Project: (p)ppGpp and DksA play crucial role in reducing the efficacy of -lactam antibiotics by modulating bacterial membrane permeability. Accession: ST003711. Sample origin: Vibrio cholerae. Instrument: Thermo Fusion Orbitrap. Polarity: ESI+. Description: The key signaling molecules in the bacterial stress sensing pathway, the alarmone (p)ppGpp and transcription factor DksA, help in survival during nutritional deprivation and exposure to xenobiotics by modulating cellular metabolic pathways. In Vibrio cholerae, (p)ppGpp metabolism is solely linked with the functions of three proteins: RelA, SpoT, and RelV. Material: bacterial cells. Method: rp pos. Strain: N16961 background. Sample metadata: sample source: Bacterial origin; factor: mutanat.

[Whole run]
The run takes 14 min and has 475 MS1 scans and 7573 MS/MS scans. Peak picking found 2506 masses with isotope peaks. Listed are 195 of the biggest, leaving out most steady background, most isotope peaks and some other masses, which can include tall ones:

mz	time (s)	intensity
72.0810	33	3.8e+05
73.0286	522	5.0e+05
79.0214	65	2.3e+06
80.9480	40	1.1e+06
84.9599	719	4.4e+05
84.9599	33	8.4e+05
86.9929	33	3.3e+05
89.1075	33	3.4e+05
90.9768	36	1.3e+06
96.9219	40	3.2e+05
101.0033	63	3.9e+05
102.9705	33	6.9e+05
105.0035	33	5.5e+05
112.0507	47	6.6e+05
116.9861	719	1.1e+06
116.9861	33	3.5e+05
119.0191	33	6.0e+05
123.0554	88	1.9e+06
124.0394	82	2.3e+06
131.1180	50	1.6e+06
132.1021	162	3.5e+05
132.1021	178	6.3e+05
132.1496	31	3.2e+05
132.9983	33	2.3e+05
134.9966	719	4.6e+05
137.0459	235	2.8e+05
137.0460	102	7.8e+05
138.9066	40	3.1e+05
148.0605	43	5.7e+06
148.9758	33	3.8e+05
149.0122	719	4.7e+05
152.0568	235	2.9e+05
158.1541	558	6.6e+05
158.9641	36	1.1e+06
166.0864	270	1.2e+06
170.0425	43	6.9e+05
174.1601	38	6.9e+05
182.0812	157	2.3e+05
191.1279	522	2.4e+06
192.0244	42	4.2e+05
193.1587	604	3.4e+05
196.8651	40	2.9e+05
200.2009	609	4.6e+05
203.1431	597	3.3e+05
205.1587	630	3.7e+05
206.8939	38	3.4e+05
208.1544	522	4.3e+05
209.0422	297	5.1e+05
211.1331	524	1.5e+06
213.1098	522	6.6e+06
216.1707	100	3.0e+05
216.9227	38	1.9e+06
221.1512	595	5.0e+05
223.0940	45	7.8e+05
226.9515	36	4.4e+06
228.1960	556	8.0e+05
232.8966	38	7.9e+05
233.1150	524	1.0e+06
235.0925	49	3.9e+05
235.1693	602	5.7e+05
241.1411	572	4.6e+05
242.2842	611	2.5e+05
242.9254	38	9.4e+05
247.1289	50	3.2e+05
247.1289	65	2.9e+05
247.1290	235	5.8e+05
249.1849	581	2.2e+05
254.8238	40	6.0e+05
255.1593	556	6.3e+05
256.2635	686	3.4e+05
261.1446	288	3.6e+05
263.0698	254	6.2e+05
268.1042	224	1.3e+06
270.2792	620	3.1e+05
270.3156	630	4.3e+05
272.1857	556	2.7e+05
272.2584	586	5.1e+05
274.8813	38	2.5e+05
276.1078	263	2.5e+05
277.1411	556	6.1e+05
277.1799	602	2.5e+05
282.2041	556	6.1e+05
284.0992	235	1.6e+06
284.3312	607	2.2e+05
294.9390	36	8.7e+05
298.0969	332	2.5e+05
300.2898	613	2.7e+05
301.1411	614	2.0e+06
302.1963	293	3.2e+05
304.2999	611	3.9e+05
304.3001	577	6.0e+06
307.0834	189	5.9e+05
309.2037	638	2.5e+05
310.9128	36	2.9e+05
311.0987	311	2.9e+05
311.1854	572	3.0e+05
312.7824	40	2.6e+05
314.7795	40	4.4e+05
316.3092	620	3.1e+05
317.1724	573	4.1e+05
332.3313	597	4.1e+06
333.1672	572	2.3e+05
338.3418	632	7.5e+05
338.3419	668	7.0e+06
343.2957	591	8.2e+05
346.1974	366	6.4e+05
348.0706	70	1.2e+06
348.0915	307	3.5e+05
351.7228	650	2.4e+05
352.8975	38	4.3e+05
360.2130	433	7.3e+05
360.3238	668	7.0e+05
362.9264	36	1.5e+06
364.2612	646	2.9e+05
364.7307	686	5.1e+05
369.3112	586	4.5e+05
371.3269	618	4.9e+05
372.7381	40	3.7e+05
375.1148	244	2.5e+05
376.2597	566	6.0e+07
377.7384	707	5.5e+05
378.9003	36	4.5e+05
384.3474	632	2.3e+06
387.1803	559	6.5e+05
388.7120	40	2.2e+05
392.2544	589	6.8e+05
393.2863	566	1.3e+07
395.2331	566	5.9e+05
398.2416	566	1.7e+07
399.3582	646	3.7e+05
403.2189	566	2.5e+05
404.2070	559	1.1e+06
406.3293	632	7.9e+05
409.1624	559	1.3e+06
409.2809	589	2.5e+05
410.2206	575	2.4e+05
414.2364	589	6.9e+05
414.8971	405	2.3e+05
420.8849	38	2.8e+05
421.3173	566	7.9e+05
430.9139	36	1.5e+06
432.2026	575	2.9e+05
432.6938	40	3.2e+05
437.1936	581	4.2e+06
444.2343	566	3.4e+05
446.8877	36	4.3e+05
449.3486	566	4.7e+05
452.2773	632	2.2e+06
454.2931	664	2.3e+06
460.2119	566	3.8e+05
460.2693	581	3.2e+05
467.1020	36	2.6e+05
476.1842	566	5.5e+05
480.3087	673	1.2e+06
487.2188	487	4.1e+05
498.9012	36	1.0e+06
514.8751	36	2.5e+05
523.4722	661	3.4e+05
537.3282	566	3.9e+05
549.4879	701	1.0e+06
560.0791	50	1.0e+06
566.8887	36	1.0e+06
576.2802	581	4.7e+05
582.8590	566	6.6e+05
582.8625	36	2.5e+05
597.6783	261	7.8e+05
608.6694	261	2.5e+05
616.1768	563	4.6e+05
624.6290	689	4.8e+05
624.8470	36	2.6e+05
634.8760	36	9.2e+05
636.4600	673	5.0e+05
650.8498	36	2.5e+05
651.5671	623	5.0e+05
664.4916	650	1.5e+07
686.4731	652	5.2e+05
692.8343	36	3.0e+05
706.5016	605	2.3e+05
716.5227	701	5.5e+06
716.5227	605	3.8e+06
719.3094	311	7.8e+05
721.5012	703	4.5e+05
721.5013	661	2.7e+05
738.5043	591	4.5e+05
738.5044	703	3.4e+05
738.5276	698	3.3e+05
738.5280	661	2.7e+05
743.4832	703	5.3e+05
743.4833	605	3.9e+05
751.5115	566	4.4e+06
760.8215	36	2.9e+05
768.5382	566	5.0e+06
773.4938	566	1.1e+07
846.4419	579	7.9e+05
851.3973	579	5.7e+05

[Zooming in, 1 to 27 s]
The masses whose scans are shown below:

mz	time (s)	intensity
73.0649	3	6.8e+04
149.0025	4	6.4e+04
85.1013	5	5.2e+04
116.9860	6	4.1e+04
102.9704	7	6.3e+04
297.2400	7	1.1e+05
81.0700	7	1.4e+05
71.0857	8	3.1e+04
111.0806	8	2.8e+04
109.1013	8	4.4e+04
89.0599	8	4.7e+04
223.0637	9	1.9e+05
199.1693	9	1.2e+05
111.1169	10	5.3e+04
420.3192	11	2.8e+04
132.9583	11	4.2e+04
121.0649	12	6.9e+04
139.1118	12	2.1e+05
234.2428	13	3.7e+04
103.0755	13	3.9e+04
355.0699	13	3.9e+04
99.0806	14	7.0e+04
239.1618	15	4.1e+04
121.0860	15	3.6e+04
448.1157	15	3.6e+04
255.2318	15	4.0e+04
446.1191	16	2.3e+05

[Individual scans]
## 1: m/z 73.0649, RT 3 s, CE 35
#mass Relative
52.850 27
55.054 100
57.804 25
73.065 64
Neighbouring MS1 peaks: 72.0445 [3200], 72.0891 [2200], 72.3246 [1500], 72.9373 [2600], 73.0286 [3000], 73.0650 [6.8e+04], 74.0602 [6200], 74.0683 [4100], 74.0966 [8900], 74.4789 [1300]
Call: Ion formula C4H9O+; adduct and structure open. This scan alone may not settle the call.
Candidates for C4H8O [M+H]+, with the chance of each: 10% 2-methylpropanal, CC(C)C=O; 5% Butanone, CCC(C)=O; 85% none of these
Fragment ions: m/z 55.054 C4H7+ (loss of H2O); m/z 73.065 C4H9O+ (precursor)

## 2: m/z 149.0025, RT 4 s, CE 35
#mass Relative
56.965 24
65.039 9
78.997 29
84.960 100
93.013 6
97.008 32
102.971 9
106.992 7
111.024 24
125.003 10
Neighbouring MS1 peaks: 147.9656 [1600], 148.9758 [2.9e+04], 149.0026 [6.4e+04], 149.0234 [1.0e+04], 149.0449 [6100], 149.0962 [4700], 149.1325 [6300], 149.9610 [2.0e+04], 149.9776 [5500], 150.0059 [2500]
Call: Likely calcium adduct ion: CaC5H5N2O+.

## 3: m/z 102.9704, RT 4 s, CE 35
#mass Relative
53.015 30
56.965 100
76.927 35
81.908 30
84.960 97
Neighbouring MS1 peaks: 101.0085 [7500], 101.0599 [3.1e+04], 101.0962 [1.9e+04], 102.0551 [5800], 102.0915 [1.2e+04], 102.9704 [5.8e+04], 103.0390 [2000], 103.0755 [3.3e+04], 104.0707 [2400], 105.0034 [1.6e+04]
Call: Likely inorganic or metal-containing ion.

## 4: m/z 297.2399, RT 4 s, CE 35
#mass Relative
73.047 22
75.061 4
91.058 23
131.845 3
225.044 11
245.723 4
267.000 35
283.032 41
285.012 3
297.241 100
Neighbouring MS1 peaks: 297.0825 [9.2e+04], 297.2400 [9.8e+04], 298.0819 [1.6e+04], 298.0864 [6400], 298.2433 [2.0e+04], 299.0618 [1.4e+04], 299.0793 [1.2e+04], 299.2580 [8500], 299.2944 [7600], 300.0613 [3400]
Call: Ion formula C16H34NaO3+; adduct and structure open. Another ion of the same compound would help confirm this. Much of the strong signal is not assigned to this ion.

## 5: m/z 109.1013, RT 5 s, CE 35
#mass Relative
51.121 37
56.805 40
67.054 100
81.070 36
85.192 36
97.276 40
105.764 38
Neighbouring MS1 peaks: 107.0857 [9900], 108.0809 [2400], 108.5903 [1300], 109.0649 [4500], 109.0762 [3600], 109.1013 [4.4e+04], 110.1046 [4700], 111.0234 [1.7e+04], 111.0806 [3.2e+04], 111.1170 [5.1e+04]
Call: Ion formula C8H13+; adduct and structure open. Possibly formed in the source. Much of the strong signal is not assigned to this ion.

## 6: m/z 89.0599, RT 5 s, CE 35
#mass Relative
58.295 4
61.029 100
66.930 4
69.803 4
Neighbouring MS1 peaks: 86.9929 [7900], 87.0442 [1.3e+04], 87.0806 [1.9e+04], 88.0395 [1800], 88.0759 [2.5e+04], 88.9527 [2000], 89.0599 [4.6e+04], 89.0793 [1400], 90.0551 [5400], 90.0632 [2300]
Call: [M+H]+ of C4H8O2, probably Ethyl acetate, CCOC(C)=O. This scan alone may not settle the call.
Candidates for C4H8O2 [M+H]+, with the chance of each: 76% Ethyl acetate, CCOC(C)=O; 24% none of these
Fragment ions: m/z 61.029 C2H5O2+ (loss of C2H4)

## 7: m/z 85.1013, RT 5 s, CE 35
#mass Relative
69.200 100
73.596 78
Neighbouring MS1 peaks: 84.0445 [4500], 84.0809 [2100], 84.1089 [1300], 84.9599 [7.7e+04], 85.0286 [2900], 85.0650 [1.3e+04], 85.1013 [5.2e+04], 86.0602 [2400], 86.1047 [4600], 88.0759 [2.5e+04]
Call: Tentative composition C6H13+. This scan alone may not settle the call. Much of the strong signal is not assigned to this ion. The spectrum may be mixed.

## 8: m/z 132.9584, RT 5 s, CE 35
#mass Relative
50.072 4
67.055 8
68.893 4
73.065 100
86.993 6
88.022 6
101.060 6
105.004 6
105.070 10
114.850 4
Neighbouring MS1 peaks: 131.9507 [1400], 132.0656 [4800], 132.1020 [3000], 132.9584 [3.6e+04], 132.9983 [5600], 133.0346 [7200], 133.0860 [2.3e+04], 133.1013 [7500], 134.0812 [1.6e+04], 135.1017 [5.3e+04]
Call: No confident formula. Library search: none. The spectrum may be mixed.

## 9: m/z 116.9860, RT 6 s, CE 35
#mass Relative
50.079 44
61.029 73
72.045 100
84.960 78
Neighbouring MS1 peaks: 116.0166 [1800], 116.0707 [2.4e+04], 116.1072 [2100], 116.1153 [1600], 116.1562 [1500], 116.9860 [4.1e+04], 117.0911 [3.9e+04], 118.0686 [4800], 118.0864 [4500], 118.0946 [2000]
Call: Likely inorganic or metal-containing ion. This scan alone may not settle the call. The spectrum may be mixed.

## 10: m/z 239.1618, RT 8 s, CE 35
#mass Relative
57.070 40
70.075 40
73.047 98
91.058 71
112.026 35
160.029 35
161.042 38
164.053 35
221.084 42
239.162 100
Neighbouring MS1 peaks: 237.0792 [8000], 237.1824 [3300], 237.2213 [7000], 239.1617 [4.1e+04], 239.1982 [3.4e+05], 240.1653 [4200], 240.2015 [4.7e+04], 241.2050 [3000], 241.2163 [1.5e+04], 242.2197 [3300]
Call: Likely siloxane background ion. The spectrum may be mixed.

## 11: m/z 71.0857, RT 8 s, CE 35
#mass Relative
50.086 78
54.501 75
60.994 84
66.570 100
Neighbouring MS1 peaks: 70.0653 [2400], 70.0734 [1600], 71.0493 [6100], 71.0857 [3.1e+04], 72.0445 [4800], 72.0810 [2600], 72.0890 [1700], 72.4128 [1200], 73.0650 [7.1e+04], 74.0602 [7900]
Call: Tentative composition C5H11+. Possibly formed in the source. Much of the strong signal is not assigned to this ion.

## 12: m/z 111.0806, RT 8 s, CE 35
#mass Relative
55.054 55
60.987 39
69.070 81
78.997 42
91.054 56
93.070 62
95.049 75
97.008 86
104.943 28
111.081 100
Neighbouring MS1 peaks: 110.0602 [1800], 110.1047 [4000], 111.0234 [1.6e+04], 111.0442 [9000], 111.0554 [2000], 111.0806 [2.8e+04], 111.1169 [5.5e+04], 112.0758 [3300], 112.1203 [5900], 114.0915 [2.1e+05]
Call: Ion formula C7H11O+; adduct and structure open. This scan alone may not settle the call. The spectrum may be mixed.
Fragment ions: m/z 55.054 C4H7+ (loss of C3H4O); m/z 69.070 C5H9+ (loss of C2H2O); m/z 93.070 C7H9+ (loss of H2O); m/z 95.049 C6H7O+ (loss of CH4); m/z 111.081 C7H11O+ (precursor)

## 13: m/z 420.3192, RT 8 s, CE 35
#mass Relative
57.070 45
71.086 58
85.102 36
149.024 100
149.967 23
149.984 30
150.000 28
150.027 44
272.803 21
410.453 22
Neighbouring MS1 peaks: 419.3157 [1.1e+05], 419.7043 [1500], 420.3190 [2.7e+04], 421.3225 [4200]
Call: Ion formula C26H43O4+; adduct and structure open. What was isolated is the M+1 isotope of that ion.

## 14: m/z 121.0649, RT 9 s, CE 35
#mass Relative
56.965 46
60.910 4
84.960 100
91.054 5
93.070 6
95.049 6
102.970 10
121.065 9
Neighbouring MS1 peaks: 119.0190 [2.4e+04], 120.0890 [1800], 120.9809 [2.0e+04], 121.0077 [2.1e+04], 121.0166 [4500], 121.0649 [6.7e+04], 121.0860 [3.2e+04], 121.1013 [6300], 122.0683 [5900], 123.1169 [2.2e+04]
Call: Ion formula C8H9O+; adduct and structure open. Possibly formed in the source. Much of the strong signal is not assigned to this ion. The spectrum may be mixed.

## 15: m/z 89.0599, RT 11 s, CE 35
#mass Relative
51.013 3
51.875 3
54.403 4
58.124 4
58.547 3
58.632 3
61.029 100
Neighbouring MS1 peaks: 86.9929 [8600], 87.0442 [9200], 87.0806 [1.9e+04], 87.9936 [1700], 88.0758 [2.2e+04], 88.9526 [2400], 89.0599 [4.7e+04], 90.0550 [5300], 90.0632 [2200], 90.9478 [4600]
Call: Ion formula C4H9O2+; adduct and structure open.
Candidates for C4H8O2 [M+H]+, with the chance of each: 16% Ethyl acetate, CCOC(C)=O; 84% none of these
Fragment ions: m/z 61.029 C2H5O2+ (loss of C2H4)

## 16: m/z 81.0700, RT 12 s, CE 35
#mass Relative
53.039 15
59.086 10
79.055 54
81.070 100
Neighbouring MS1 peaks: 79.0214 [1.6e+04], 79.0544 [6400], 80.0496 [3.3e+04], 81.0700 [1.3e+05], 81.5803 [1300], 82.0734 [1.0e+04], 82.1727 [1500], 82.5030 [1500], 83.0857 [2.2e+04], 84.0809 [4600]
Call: Ion formula C6H9+; adduct and structure open.

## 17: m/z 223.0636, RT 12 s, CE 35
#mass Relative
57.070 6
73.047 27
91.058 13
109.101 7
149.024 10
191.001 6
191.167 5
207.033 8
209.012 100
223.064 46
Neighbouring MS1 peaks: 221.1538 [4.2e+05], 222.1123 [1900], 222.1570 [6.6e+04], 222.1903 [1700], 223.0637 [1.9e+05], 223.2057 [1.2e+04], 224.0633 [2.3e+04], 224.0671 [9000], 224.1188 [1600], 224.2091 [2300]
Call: Likely metal adduct ion.

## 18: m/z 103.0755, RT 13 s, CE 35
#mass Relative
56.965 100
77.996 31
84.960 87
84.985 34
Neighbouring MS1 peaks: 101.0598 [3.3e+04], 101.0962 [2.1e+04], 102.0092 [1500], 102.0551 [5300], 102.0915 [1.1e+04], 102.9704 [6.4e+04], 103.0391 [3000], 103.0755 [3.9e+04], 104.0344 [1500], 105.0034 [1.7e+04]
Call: Ion C5H11O2+, likely [M+H]+ of C5H10O2; structure open. Much of the strong signal is not assigned to this ion. The spectrum may be mixed.

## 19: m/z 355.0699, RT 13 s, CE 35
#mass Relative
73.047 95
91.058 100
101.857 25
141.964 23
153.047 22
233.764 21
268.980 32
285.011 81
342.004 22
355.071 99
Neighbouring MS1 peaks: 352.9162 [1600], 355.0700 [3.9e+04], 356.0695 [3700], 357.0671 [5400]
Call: Likely siloxane background ion.

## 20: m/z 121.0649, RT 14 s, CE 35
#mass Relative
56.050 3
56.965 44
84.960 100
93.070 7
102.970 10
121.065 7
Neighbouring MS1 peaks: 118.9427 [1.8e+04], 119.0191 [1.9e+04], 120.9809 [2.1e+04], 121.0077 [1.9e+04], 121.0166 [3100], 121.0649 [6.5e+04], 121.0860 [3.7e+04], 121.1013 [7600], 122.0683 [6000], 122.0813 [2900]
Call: Tentative composition C8H9O+. The call may need more than this one scan. Much of the strong signal is not assigned to this ion. The spectrum may be mixed.

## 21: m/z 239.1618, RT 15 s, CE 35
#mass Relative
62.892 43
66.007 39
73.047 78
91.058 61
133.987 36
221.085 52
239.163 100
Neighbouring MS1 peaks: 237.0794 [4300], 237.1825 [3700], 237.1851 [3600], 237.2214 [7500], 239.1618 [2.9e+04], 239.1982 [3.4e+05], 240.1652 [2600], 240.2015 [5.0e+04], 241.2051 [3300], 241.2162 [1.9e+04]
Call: Likely siloxane background ion. This scan alone may not settle the call. The spectrum may be mixed.

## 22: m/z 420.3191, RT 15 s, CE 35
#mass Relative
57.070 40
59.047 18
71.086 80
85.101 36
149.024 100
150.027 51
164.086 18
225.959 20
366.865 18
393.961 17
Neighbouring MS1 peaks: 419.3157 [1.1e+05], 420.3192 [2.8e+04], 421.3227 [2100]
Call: Tentatively Diisononyl phthalate, CC(C)CCCCCCOC(=O)c1ccccc1C(=O)OCCCCCCC(C)C or a related isomer (C26H42O4, [M+H]+). Likely class: Benzene and substituted derivatives. What was isolated is the M+1 isotope of that ion.

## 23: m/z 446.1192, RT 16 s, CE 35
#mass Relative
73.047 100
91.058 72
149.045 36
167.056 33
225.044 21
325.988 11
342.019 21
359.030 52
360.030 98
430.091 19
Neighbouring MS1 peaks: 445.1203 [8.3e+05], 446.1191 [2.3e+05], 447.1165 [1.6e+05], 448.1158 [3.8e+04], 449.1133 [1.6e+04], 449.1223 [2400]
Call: Likely siloxane background ion.

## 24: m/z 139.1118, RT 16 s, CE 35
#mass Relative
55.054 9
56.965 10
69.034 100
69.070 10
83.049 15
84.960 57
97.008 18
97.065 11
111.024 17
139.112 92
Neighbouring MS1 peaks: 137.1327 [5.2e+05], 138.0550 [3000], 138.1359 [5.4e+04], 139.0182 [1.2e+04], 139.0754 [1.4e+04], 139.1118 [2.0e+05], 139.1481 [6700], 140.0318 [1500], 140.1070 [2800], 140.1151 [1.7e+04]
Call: Ion C9H15O+, likely [M+H]+ of C9H14O; structure open. Likely class: Organooxygen compounds.
Candidates for C9H14O [M+H]+, with the chance of each: 49% Isophorone, CC1=CC(=O)CC(C)(C)C1; 9% 3,4,5-trimethylcyclohex-2-en-1-one, CC1=CC(=O)CC(C)C1C; 5% 3,5-dimethylcyclohept-2-en-1-one, CC1=CC(=O)CCC(C)C1; 5% 5-ethyl-3-methylcyclohex-2-en-1-one, CCC1CC(=O)C=C(C)C1; 32% none of these
Fragment ions: m/z 55.054 C4H7+ (loss of C5H8O); m/z 69.034 C4H5O+ (loss of C5H10); m/z 69.070 C5H9+ (loss of C4H6O); m/z 83.049 C5H7O+ (loss of C4H8); m/z 97.065 C6H9O+ (loss of C3H6); m/z 139.112 C9H15O+ (precursor)

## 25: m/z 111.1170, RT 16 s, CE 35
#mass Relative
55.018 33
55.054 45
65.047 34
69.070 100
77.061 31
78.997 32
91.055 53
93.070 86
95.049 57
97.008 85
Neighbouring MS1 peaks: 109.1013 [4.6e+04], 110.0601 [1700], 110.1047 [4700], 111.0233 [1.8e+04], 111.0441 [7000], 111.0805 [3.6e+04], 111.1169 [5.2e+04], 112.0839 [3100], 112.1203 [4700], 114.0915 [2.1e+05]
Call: Ion formula C8H15+; adduct and structure open. Much of the strong signal is not assigned to this ion. The spectrum may be mixed.

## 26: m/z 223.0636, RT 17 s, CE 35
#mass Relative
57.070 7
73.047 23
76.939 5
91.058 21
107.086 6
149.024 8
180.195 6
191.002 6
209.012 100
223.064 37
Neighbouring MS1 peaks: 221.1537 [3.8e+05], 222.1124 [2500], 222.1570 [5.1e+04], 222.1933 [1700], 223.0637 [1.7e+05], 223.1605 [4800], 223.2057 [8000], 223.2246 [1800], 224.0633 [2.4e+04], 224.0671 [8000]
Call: Likely metal adduct ion.

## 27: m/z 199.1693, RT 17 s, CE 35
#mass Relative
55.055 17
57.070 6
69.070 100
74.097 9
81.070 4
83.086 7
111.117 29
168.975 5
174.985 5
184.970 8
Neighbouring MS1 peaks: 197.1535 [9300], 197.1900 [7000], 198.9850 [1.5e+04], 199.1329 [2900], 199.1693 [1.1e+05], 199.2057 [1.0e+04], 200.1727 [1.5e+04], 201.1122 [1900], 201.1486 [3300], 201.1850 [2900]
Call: Ion formula C12H23O2+; adduct and structure open.
Fragment ions: m/z 55.055 C4H7+ (loss of C8H16O2); m/z 57.070 C4H9+ (loss of C8H14O2); m/z 69.070 C5H9+ (loss of C7H14O2); m/z 83.086 C6H11+ (loss of C6H12O2); m/z 111.117 C8H15+ (loss of C4H8O2)

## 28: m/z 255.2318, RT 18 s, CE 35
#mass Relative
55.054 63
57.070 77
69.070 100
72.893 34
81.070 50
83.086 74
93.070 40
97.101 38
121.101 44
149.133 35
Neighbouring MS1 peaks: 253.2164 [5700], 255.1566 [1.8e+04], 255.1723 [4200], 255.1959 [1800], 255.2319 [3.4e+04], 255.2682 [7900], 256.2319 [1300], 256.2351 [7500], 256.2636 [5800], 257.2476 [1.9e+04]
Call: Ion C16H31O2+, likely [M+H]+ of C16H30O2; structure open.
Fragment ions: m/z 55.054 C4H7+; m/z 57.070 C4H9+ (loss of C12H22O2); m/z 69.070 C5H9+ (loss of C11H22O2); m/z 81.070 C6H9+ (loss of C10H22O2); m/z 83.086 C6H11+ (loss of C10H20O2); m/z 93.070 C7H9+; m/z 97.101 C7H13+ (loss of C9H18O2); m/z 121.101 C9H13+

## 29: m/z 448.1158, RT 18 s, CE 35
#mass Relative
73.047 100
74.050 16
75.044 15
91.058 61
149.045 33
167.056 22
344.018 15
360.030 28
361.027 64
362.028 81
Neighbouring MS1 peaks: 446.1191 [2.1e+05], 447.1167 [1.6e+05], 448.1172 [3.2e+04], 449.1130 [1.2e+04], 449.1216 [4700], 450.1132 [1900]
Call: Likely metal adduct ion.

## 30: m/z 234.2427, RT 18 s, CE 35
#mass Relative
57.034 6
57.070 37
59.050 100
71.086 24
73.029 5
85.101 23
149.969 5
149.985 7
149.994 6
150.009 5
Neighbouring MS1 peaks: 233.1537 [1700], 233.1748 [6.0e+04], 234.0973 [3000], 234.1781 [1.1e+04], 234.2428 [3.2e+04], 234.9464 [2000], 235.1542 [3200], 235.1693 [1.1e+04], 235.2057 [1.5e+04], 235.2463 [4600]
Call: Ion C13H32NO2+, likely [M+NH4]+ of C13H28O2; structure open. Likely class: Organooxygen compounds.
Fragment ions: m/z 57.034 C3H5O+; m/z 57.070 C4H9+; m/z 59.050 C3H7O+; m/z 71.086 C5H11+; m/z 85.101 C6H13+

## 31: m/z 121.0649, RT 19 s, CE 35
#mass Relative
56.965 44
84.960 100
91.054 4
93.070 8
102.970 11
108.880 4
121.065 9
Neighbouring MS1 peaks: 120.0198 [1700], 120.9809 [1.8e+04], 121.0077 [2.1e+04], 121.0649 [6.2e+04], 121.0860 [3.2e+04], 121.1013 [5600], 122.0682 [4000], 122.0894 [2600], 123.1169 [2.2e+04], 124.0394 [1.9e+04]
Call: Ion formula C8H9O+; adduct and structure open. Possibly formed in the source. Much of the strong signal is not assigned to this ion. The spectrum may be mixed.

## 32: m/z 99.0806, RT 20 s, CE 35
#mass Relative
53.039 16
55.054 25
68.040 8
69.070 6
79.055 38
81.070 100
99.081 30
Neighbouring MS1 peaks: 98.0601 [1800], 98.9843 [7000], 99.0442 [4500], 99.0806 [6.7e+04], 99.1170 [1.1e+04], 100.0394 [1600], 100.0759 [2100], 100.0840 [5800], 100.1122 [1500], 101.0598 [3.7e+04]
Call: Ion C6H11O+, likely [M+H]+ of C6H10O; structure open.
Candidates for C6H10O [M+H]+, with the chance of each: 21% Cyclohexanone, O=C1CCCCC1; 8% 3-methylcyclopentanone, CC1CCC(=O)C1; 7% 4-hexen-3-one, CC=CC(=O)CC; 64% none of these
Fragment ions: m/z 53.039 C4H5+ (loss of C2H6O); m/z 55.054 C4H7+ (loss of C2H4O); m/z 69.070 C5H9+ (loss of CH2O); m/z 81.070 C6H9+ (loss of H2O); m/z 99.081 C6H11O+ (precursor)

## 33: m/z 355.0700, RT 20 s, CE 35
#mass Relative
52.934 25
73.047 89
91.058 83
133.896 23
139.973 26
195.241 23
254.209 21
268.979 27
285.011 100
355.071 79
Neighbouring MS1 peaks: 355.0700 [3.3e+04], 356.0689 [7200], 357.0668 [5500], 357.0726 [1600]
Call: Likely siloxane background ion.

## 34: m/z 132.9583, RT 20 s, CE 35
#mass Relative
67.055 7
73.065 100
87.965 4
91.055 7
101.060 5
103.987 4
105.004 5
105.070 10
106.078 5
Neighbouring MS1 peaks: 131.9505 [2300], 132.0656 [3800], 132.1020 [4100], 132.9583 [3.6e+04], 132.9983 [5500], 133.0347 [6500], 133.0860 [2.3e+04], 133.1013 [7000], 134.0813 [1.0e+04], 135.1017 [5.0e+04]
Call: No confident formula. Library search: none. The spectrum may be mixed.

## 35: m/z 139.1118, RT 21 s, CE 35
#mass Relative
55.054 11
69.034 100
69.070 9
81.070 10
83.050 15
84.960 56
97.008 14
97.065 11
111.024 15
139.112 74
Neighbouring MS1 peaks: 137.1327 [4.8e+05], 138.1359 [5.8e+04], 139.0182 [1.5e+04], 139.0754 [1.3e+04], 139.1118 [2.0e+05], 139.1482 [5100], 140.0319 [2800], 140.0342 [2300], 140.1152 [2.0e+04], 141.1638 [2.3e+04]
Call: Ion C9H15O+, likely [M+H]+ of C9H14O; structure open. Likely class: Organooxygen compounds.
Candidates for C9H14O [M+H]+, with the chance of each: 49% Isophorone, CC1=CC(=O)CC(C)(C)C1; 9% 3,4,5-trimethylcyclohex-2-en-1-one, CC1=CC(=O)CC(C)C1C; 5% 3,5-dimethylcyclohept-2-en-1-one, CC1=CC(=O)CCC(C)C1; 5% 5-ethyl-3-methylcyclohex-2-en-1-one, CCC1CC(=O)C=C(C)C1; 32% none of these
Fragment ions: m/z 55.054 C4H7+ (loss of C5H8O); m/z 69.034 C4H5O+ (loss of C5H10); m/z 69.070 C5H9+ (loss of C4H6O); m/z 81.070 C6H9+ (loss of C3H6O); m/z 83.050 C5H7O+ (loss of C4H8); m/z 97.065 C6H9O+ (loss of C3H6); m/z 139.112 C9H15O+ (precursor)

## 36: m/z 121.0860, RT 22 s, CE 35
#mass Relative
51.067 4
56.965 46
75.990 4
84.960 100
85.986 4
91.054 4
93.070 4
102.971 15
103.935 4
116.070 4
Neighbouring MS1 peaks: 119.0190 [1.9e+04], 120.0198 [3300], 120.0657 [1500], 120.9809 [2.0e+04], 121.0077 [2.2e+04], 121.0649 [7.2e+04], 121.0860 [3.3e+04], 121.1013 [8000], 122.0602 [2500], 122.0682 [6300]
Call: Ion formula C5H13O3+; adduct and structure open. Another ion of the same compound would help confirm this. Much of the strong signal is not assigned to this ion. The spectrum may be mixed.

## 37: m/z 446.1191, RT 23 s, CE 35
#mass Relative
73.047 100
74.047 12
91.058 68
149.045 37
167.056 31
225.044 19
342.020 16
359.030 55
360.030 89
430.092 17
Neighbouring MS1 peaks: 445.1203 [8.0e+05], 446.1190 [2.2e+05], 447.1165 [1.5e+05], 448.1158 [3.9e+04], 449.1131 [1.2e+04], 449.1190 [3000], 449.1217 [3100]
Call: Likely siloxane background ion.

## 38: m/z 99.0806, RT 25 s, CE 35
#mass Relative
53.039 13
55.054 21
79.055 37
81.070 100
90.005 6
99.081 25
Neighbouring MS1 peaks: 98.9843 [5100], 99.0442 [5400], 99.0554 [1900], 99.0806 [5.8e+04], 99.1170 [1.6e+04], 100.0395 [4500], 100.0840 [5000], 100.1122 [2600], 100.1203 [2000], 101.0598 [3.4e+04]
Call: Ion C6H11O+, likely [M+H]+ of C6H10O; structure open.
Candidates for C6H10O [M+H]+, with the chance of each: 21% Cyclohexanone, O=C1CCCCC1; 8% 3-methylcyclopentanone, CC1CCC(=O)C1; 7% 4-hexen-3-one, CC=CC(=O)CC; 64% none of these
Fragment ions: m/z 53.039 C4H5+ (loss of C2H6O); m/z 55.054 C4H7+ (loss of C2H4O); m/z 81.070 C6H9+ (loss of H2O); m/z 99.081 C6H11O+ (precursor)

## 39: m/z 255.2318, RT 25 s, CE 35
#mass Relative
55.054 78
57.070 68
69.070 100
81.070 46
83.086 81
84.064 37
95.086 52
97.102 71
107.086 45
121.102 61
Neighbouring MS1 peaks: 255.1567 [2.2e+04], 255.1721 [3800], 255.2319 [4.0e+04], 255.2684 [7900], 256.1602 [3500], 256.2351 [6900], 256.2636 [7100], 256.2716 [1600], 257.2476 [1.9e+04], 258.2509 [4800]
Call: Ion formula C16H31O2+; adduct and structure open.
Fragment ions: m/z 55.054 C4H7+; m/z 57.070 C4H9+ (loss of C12H22O2); m/z 69.070 C5H9+ (loss of C11H22O2); m/z 81.070 C6H9+ (loss of C10H22O2); m/z 83.086 C6H11+ (loss of C10H20O2); m/z 95.086 C7H11+ (loss of C9H20O2); m/z 97.102 C7H13+ (loss of C9H18O2); m/z 107.086 C8H11+; m/z 121.102 C9H13+

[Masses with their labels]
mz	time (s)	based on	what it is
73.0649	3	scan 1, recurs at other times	probably C4H9O+ (perhaps background, or a peak's tail)
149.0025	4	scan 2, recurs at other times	probably a calcium adduct ion (perhaps background, or a peak's tail)
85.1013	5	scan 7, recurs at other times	tentatively C6H13+ (the spectrum may be mixed) (perhaps background, or a peak's tail)
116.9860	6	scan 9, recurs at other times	probably an inorganic or metal-containing ion (perhaps background, or a peak's tail)
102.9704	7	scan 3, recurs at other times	probably an inorganic or metal-containing ion (perhaps background, or a peak's tail)
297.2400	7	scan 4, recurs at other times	probably C16H34NaO3+ (the spectrum may be mixed) (perhaps background, or a peak's tail)
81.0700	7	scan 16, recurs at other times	probably C6H9+ (perhaps background, or a peak's tail)
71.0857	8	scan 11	tentatively C5H11+ (the spectrum may be mixed)
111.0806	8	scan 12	probably C7H11O+ (the spectrum may be mixed)
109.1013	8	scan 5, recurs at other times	probably C8H13+ (the spectrum may be mixed) (perhaps background, or a peak's tail)
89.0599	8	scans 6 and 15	likely Ethyl acetate, C4H8O2 [M+H]+, usually a lab contaminant
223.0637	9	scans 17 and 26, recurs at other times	probably a metal adduct ion (perhaps background, or a peak's tail)
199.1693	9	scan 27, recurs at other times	C12H23O2+ (perhaps background, or a peak's tail)
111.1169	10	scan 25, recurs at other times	probably C8H15+ (the spectrum may be mixed) (perhaps background, or a peak's tail)
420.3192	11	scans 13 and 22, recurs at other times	perhaps an isotope peak of C26H43O4+ (perhaps background, or a peak's tail)
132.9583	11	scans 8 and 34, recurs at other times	unassigned (perhaps background, or a peak's tail)
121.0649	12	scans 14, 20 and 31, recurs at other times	probably C8H9O+ (the spectrum may be mixed) (perhaps background, or a peak's tail)
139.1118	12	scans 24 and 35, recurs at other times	probably C9H14O [M+H]+ (perhaps background, or a peak's tail)
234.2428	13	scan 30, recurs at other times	probably C13H28O2 [M+NH4]+ (perhaps background, or a peak's tail)
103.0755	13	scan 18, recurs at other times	probably C5H10O2 [M+H]+ (the spectrum may be mixed) (perhaps background, or a peak's tail)
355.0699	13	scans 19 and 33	probably a siloxane background ion
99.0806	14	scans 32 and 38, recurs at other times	probably C6H10O [M+H]+ (perhaps background, or a peak's tail)
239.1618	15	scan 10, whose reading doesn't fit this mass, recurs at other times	unassigned (perhaps background, or a peak's tail)
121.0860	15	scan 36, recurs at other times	probably C5H13O3+ (the spectrum may be mixed) (perhaps background, or a peak's tail)
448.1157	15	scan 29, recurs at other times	probably a metal adduct ion (perhaps background, or a peak's tail)
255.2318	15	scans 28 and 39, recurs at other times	probably C16H30O2 [M+H]+ (perhaps background, or a peak's tail)
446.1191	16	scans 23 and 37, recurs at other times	probably a siloxane background ion (perhaps background, or a peak's tail)